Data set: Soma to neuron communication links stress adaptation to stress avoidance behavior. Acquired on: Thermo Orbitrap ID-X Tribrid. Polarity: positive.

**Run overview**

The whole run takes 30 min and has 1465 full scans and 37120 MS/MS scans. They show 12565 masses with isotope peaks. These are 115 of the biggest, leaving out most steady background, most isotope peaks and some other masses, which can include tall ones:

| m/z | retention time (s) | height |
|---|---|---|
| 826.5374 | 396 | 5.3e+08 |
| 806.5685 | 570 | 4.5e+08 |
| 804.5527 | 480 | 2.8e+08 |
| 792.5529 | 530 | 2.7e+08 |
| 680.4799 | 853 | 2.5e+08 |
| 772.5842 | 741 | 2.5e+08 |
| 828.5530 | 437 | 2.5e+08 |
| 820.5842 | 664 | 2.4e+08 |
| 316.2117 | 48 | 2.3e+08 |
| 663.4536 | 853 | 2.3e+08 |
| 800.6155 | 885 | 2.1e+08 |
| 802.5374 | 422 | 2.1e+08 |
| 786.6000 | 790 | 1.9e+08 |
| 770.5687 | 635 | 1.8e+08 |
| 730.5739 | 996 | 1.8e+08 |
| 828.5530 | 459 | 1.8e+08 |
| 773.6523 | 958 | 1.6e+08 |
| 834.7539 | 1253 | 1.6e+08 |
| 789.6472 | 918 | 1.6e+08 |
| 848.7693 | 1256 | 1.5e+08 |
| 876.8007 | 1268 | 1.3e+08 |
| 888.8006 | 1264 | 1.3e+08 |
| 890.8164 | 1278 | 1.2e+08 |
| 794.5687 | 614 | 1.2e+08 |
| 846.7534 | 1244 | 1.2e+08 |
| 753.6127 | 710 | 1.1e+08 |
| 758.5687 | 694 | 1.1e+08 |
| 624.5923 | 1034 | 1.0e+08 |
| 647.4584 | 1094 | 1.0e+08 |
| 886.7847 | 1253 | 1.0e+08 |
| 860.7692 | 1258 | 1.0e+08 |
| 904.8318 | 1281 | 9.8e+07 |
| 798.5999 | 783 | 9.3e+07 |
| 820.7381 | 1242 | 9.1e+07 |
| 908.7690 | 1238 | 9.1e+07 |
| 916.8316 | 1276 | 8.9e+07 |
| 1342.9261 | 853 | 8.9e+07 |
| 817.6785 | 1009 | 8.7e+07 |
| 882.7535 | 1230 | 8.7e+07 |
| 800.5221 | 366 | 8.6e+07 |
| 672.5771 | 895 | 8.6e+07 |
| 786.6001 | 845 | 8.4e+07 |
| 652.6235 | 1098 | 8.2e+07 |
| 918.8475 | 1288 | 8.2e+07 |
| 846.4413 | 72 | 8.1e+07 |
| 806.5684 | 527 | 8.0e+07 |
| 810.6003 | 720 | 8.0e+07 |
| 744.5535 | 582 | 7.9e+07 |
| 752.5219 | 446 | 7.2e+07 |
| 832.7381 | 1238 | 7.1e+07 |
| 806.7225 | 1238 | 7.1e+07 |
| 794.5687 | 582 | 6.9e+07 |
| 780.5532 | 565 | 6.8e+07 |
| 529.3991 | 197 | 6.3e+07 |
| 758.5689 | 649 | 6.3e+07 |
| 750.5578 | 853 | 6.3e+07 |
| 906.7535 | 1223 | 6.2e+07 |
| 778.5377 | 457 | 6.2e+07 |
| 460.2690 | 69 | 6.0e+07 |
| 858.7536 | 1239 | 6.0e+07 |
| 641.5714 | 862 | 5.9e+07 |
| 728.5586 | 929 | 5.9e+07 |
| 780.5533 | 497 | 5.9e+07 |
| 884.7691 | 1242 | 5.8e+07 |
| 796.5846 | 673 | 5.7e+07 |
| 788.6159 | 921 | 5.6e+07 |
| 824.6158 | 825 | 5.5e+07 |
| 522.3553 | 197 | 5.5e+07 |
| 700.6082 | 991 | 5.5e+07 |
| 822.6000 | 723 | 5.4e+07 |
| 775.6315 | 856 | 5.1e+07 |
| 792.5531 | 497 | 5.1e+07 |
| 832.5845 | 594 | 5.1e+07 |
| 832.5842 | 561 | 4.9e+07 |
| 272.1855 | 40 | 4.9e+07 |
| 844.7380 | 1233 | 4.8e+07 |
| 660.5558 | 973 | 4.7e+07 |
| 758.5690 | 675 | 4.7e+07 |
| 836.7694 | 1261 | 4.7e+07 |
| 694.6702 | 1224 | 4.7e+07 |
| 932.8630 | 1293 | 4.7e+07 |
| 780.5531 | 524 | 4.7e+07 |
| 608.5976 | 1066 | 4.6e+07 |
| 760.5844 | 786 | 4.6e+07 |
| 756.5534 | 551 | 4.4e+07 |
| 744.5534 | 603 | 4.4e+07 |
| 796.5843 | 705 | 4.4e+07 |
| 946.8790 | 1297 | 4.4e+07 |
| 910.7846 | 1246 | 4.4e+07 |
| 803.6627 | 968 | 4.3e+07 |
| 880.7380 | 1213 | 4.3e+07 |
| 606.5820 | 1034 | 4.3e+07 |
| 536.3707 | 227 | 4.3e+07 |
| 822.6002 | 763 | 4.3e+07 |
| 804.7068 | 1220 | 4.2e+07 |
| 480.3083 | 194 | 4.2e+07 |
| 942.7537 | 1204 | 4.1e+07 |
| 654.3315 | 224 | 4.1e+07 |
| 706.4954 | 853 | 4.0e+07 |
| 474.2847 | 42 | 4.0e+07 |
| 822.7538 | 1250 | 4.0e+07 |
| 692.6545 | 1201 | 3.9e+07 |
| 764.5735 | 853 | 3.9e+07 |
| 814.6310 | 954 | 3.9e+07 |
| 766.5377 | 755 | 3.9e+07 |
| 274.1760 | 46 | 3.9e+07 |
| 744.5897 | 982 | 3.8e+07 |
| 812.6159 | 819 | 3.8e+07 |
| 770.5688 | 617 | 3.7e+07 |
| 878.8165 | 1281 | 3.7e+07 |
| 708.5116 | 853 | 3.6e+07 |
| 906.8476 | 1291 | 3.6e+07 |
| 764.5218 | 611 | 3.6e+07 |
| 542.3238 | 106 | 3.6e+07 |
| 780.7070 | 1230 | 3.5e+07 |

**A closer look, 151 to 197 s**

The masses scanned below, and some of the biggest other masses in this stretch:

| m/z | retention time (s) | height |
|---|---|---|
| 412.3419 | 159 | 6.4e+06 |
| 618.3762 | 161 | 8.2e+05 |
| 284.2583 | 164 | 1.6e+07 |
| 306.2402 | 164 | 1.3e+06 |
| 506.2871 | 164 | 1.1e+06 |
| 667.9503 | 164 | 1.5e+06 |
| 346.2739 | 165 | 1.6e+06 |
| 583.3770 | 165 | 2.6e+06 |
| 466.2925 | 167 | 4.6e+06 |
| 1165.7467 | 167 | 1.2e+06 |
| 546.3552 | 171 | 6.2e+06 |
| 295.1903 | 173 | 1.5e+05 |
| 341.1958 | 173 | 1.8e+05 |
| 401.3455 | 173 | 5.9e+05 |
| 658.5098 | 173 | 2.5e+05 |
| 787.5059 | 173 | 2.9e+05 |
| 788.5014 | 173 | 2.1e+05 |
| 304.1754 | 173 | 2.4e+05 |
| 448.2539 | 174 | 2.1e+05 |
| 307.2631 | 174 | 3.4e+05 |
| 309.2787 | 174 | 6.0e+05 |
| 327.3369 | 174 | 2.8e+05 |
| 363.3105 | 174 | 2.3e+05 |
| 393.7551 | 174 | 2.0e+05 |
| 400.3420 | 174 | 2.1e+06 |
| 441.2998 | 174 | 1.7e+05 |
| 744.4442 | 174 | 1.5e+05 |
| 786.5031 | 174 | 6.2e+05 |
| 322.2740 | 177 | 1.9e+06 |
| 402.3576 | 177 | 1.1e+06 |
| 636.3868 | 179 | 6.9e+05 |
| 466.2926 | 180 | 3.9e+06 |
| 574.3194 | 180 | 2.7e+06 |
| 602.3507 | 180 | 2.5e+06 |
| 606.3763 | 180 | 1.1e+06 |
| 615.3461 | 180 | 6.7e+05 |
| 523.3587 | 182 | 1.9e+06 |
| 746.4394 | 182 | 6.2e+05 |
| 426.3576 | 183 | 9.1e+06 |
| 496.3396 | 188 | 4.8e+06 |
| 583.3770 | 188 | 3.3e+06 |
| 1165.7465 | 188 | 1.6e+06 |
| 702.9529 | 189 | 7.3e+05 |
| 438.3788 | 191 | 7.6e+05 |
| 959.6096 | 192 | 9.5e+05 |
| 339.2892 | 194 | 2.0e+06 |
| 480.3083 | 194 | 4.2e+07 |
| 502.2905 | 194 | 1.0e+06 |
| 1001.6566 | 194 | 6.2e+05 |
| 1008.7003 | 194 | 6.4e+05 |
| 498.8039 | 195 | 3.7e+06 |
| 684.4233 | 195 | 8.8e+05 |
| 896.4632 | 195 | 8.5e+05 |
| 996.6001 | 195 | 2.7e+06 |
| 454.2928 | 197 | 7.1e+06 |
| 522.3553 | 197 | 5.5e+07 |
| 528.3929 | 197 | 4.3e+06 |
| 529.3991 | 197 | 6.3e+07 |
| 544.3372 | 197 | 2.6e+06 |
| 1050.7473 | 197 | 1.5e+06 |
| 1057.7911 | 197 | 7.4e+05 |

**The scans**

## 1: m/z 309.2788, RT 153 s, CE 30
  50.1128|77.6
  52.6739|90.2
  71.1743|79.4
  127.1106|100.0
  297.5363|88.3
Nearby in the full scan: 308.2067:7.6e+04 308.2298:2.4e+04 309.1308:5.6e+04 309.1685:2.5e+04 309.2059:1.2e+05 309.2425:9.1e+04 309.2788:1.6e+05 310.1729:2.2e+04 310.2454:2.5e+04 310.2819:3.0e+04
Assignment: Ion formula probably C20H37O2+. This scan alone may not settle the call. The spectrum may be mixed.

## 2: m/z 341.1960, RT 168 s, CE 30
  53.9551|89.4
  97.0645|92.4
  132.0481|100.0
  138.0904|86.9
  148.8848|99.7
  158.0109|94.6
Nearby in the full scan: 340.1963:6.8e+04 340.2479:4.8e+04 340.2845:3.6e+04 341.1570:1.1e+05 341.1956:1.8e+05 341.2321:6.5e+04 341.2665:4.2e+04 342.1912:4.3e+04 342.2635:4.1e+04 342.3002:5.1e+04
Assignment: Ion formula probably C18H29O6+. This scan alone may not settle the call. Much of the strong signal is not assigned to this ion. The spectrum may be mixed.

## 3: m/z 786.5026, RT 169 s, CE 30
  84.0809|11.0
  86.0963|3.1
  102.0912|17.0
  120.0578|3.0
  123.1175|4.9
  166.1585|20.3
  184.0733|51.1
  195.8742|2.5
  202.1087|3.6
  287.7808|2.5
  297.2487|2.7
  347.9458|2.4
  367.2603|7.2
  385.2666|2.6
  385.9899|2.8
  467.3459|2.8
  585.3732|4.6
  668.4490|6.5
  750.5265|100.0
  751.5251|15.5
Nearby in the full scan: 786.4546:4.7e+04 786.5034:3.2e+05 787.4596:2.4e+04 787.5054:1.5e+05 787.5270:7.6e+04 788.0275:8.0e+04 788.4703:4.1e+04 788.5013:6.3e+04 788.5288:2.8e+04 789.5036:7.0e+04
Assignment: Fragments with one fitting formula: 166.1585 C11H20N+, 102.0912 C5H12NO+, 84.0809 C5H10N+.

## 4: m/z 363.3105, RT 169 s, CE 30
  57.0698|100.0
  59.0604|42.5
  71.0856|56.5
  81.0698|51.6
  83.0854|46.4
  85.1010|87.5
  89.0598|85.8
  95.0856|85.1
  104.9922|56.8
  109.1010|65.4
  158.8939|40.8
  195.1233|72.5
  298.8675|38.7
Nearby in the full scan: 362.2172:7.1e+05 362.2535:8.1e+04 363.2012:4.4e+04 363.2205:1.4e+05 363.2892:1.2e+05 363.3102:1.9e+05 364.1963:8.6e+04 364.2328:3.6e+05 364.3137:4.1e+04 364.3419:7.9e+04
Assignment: Tentatively 3,6,9,12-Tetraoxatetracosan-1-ol, CCCCCCCCCCCCOCCOCCOCCOCCO or a related isomer (C20H42O5, [M+H]+). The spectrum may be mixed.
Annotated peaks:
- 57.0698 C4H9+
- 71.0856 C5H11+
- 81.0698 C6H9+
- 83.0854 C6H11+
- 85.1010 C6H13+
- 95.0856 C7H11+
- 109.1010 C8H13+

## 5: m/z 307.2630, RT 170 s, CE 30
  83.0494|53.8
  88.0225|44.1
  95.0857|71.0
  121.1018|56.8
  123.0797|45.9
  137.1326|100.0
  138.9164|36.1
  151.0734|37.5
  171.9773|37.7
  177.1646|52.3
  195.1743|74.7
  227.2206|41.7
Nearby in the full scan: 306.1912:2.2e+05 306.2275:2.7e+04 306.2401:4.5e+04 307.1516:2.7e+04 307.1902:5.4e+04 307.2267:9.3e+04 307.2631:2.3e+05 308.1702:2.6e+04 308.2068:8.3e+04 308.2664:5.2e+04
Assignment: Composition C20H35O2+; not identified further. Class: Prenol lipids.
Annotated peaks:
- 83.0494 C5H7O+
- 95.0857 C7H11+
- 121.1018 C9H13+
- 123.0797 C8H11O+
- 137.1326 C10H17+
- 195.1743 C13H23O+

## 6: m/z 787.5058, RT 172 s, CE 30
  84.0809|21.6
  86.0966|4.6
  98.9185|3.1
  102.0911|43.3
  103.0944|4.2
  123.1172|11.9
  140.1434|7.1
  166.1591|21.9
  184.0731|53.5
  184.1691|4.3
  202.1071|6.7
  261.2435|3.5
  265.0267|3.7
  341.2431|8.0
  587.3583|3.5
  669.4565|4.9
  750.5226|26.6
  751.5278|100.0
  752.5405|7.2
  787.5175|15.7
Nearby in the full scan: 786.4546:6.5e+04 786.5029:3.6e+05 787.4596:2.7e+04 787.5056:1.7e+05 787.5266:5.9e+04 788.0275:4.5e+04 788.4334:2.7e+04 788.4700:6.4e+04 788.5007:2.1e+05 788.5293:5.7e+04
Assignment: Neutral losses: HCl to 751.5278. Fragments with one fitting formula: 166.1591 C11H20N+, 140.1434 C9H18N+, 102.0911 C5H12NO+, 84.0809 C5H10N+.

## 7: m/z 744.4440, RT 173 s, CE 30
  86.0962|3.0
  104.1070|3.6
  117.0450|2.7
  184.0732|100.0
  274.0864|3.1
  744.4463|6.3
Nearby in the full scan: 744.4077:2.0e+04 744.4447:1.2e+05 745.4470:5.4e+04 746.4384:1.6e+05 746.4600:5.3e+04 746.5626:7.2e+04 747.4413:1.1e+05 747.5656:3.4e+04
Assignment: Ranked ion formulas (unconfirmed): C39H67ClNO10+, score 0.26; C43H63NNaO8+, score 0.11.

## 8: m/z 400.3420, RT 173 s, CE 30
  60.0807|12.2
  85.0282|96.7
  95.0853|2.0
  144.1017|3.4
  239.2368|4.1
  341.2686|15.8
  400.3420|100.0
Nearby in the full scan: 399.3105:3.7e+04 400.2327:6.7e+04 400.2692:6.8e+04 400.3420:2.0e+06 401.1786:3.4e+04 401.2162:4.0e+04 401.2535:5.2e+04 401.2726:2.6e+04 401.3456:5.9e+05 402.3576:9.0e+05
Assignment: Composition C23H46NO4+; not identified further. Class: Fatty Acyls.
Annotated peaks:
- 60.0807 C3H10N+
- 85.0282 C4H5O2+
- 239.2368 C16H31O+
- 341.2686 C20H37O4+ (C3H9N lost)
- 400.3420 precursor

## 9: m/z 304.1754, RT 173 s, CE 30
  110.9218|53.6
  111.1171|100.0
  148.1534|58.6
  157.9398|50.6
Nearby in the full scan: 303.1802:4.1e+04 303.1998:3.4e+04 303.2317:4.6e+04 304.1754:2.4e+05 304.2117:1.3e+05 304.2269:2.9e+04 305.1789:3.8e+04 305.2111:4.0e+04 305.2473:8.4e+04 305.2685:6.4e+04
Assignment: Ion formula probably C14H26NO6+. Much of the strong signal is not assigned to this ion.

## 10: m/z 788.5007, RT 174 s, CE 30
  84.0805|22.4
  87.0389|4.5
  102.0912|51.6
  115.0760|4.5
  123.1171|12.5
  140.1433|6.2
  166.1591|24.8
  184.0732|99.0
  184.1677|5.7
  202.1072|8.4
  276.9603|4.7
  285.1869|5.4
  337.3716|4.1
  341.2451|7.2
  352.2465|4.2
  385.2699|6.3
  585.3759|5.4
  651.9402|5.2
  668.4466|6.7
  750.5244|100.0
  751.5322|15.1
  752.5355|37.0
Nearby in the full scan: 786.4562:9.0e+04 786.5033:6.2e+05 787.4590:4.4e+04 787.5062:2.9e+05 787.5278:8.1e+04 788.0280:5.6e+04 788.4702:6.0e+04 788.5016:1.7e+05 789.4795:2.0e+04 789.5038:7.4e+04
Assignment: Fragments with one fitting formula: 166.1591 C11H20N+, 140.1433 C9H18N+, 102.0912 C5H12NO+, 84.0805 C5H10N+.

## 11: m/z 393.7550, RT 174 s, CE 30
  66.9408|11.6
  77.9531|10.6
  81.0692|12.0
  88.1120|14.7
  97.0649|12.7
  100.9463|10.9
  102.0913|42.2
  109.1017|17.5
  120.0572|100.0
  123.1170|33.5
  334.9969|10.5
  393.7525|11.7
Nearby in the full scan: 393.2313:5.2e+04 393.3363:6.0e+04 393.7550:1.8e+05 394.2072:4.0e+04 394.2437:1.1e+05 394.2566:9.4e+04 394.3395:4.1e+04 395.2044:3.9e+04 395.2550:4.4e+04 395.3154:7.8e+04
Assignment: Fragments with one fitting formula: 123.1170 C9H15+, 102.0913 C5H12NO+, 97.0649 C6H9O+, 88.1120 C5H14N+. The spectrum may be mixed.

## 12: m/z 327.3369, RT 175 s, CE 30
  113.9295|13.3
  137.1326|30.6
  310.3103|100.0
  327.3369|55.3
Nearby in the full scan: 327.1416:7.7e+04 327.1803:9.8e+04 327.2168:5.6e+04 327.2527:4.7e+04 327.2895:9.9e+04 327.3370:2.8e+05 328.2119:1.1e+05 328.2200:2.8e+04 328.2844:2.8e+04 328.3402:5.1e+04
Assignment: Composition C20H43N2O+; not identified further.
Possible structures for C20H42N2O [M+H]+ (probability):
- N-(2-aminoethyl)octadecanamide, CCCCCCCCCCCCCCCCCC(=O)NCCN: 0.10
- not listed: 0.90
Annotated peaks:
- 137.1326 C10H17+
- 310.3103 C20H40NO+ (NH3 lost)
- 327.3369 precursor

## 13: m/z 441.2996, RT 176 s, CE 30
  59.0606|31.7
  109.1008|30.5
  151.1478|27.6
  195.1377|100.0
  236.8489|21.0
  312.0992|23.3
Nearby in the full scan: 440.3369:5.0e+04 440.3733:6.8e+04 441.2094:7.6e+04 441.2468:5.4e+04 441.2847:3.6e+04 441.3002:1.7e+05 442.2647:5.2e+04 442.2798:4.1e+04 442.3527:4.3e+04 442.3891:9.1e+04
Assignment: Ranked ion formulas (unconfirmed): C22H42N4O3P+, score 0.19. Fragments with one fitting formula: 151.1478 C11H19+, 109.1008 C8H13+, 59.0606 C2H7N2+. The spectrum may be mixed.

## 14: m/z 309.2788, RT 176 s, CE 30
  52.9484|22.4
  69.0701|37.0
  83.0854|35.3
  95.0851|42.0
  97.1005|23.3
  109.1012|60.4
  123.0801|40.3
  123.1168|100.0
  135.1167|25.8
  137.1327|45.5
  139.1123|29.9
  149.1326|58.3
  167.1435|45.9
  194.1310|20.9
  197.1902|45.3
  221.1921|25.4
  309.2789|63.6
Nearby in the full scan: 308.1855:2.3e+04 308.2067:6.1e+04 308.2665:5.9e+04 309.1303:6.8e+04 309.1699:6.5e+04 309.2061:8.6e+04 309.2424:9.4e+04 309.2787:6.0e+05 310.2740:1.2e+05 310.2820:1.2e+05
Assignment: Composition C20H37O2+; not identified further.
Annotated peaks:
- 69.0701 C5H9+
- 83.0854 C6H11+
- 95.0851 C7H11+
- 97.1005 C7H13+
- 109.1012 C8H13+
- 123.0801 C8H11O+
- 123.1168 C9H15+
- 135.1167 C10H15+
- 137.1327 C10H17+
- 139.1123 C9H15O+
- 149.1326 C11H17+
- 167.1435 C11H19O+
- 197.1902 C13H25O+
- 309.2789 precursor

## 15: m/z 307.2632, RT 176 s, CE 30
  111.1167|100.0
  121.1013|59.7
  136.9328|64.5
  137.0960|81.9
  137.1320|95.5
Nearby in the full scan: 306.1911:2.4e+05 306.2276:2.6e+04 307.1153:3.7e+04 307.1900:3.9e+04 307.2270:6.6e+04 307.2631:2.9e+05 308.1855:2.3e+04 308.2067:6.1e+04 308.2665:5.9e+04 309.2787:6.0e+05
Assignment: Composition C20H35O2+; not identified further.
Annotated peaks:
- 111.1167 C8H15+
- 121.1013 C9H13+
- 137.0960 C9H13O+
- 137.1320 C10H17+

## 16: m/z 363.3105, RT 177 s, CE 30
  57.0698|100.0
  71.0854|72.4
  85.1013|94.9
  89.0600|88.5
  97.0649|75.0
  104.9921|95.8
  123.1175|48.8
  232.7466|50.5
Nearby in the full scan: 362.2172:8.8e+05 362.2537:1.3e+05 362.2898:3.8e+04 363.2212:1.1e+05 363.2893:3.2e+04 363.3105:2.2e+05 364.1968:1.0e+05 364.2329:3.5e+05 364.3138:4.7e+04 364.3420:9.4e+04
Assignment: C20H43O5+; most likely C20H42O5 as [M+H]+. No structure assigned. Class: Organooxygen compounds. The spectrum may be mixed.
Annotated peaks:
- 57.0698 C4H9+
- 71.0854 C5H11+
- 85.1013 C6H13+
- 97.0649 C6H9O+
- 123.1175 C9H15+

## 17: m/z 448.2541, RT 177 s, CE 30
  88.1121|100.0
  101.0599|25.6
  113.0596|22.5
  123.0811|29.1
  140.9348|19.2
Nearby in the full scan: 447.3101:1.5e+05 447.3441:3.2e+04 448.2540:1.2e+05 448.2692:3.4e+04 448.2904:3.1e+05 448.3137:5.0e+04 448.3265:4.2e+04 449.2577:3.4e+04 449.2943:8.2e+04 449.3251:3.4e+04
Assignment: Fragments with one fitting formula: 113.0596 C6H9O2+, 101.0599 C5H9O2+, 88.1121 C5H14N+. The spectrum may be mixed.

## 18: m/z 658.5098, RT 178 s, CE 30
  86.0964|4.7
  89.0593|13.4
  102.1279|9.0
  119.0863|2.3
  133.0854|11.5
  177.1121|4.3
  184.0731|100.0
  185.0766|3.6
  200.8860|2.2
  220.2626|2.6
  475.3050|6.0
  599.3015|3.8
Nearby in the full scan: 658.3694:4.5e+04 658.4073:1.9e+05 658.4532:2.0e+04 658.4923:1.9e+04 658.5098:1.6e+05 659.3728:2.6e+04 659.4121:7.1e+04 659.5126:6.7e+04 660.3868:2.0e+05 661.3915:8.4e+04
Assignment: Fragments with one fitting formula: 133.0854 C6H13O3+, 102.1279 C6H16N+, 89.0593 C4H9O2+. The spectrum may be mixed.

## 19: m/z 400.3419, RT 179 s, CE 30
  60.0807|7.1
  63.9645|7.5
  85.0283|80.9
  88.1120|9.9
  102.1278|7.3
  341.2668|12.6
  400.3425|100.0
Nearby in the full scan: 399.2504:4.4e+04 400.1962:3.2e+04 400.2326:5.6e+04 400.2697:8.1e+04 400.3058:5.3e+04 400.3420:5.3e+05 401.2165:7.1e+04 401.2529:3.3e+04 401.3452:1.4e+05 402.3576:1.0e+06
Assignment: acylcarnitine; CAR 16:0; C23H45NO4; [M+H]+. The spectrum gives chain length, not branching or attachment site.
Annotated peaks:
- 60.0807 C3H10N+
- 85.0283 C4H5O2+
- 88.1120 C5H14N+
- 102.1278 C6H16N+
- 400.3425 precursor

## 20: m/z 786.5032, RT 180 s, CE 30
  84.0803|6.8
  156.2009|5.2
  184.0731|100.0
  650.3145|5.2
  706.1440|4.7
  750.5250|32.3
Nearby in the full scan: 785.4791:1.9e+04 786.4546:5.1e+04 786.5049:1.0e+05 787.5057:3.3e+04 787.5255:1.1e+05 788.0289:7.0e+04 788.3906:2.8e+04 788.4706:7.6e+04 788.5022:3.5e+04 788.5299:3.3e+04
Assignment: Neutral losses: HCl to 750.5250. Fragments with one fitting formula: 84.0803 C5H10N+.

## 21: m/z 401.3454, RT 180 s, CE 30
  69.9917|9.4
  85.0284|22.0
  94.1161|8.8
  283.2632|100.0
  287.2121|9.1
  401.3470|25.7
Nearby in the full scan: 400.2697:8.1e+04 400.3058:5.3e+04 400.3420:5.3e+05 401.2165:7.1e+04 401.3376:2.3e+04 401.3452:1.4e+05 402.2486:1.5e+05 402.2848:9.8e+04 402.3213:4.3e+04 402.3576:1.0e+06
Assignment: Composition C23H46NO4+; not identified further. What was isolated is the M+1 isotope of that ion. The spectrum may be mixed.

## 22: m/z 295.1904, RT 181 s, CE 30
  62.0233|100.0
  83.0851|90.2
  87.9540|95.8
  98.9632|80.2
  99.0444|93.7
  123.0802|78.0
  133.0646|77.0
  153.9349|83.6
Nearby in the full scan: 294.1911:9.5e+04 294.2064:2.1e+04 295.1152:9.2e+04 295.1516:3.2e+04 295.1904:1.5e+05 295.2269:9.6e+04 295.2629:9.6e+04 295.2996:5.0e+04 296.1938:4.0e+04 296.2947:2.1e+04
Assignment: Composition C17H27O4+; not identified further. This scan alone may not settle the call. The spectrum may be mixed.

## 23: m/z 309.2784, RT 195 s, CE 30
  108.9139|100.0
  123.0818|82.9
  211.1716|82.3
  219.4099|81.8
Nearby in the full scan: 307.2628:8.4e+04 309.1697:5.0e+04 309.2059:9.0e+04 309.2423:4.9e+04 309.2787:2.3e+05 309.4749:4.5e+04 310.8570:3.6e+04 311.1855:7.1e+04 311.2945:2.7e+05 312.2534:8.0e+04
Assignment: Ion formula probably C20H37O2+. Much of the strong signal is not assigned to this ion. The spectrum may be mixed.

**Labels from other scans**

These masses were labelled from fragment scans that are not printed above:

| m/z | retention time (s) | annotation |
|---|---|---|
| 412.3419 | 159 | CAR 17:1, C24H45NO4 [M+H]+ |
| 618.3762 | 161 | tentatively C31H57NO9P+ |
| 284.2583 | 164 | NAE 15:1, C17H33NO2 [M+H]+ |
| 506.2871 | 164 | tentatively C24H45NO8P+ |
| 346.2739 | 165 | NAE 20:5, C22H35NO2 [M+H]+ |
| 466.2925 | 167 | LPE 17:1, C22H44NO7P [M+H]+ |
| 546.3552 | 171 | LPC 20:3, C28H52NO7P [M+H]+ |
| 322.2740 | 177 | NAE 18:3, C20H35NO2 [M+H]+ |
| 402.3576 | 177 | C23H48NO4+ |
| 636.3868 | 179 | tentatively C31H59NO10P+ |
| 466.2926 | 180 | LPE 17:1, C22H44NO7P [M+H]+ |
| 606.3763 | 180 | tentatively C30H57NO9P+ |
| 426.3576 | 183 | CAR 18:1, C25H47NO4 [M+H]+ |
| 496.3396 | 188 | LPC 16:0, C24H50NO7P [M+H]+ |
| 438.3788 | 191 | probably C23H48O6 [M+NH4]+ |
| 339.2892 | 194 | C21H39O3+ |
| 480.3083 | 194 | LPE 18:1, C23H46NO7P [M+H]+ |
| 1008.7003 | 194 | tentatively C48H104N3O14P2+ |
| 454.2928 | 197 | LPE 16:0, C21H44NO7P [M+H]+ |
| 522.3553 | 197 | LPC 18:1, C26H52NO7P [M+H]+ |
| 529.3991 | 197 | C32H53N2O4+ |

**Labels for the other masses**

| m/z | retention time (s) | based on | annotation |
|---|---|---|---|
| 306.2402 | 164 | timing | probably [M+Na]+ of the molecule that gives 284.2583 (NAE 15:1) |
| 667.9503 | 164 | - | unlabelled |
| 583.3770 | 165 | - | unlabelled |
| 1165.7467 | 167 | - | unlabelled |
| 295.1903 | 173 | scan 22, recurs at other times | probably C17H27O4+ (the spectrum may be mixed) (perhaps background, or a peak's tail) |
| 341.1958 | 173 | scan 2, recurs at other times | tentatively C18H29O6+ (the spectrum may be mixed) (perhaps background, or a peak's tail) |
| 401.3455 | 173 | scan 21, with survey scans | probably an isotope peak of 400.3420 |
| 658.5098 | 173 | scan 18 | unlabelled |
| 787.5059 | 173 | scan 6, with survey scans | probably an isotope peak of 786.5031 |
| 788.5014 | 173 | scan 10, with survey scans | probably an isotope peak of 786.5031 |
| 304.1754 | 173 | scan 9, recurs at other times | tentatively C14H26NO6+ (the spectrum may be mixed) (perhaps background, or a peak's tail) |
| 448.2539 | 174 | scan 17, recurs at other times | unlabelled (perhaps background, or a peak's tail) |
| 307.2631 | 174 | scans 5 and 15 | C20H35O2+ |
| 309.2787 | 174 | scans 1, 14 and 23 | tentatively C20H37O2+ (the spectrum may be mixed) |
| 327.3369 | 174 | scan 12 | C20H43N2O+ |
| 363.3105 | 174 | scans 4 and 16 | tentatively 3,6,9,12-Tetraoxatetracosan-1-ol or an isomer, C20H42O5 [M+H]+ (the spectrum may be mixed), usually a lab contaminant |
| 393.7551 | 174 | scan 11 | unlabelled |
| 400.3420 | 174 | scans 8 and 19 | CAR 16:0, C23H45NO4 [M+H]+ |
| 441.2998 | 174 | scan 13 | unlabelled |
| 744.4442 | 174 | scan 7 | unlabelled |
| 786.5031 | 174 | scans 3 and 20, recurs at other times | unlabelled (perhaps background, or a peak's tail) |
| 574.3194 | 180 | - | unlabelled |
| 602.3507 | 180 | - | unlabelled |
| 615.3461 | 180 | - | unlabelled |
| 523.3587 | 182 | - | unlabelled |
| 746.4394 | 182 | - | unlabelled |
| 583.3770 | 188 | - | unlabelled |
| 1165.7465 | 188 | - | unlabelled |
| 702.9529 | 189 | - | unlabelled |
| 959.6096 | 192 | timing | probably [2M+H]+ of the molecule that gives 480.3083 (LPE 18:1) |
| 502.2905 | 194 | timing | probably [M+Na]+ of the molecule that gives 480.3083 (LPE 18:1) |
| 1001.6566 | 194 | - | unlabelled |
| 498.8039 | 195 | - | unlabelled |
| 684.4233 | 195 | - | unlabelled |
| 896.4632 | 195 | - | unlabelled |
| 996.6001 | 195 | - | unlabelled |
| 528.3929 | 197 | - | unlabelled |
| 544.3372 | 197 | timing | probably [M+Na]+ of the molecule that gives 522.3553 (LPC 18:1) |
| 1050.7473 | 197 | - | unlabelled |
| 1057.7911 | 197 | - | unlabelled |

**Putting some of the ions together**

- At 164 s, 2 masses probably come from one molecule, NAE 15:1 (C17H33NO2): 284.2583 [M+H]+ and 306.2402 [M+Na]+.
- At 194 s, 3 masses probably come from one molecule, LPE 18:1 (C23H46NO7P): 480.3083 [M+H]+, 502.2905 [M+Na]+ and 959.6096 [2M+H]+.
- At 197 s, 2 masses probably come from one molecule, LPC 18:1 (C26H52NO7P): 522.3553 [M+H]+ and 544.3372 [M+Na]+.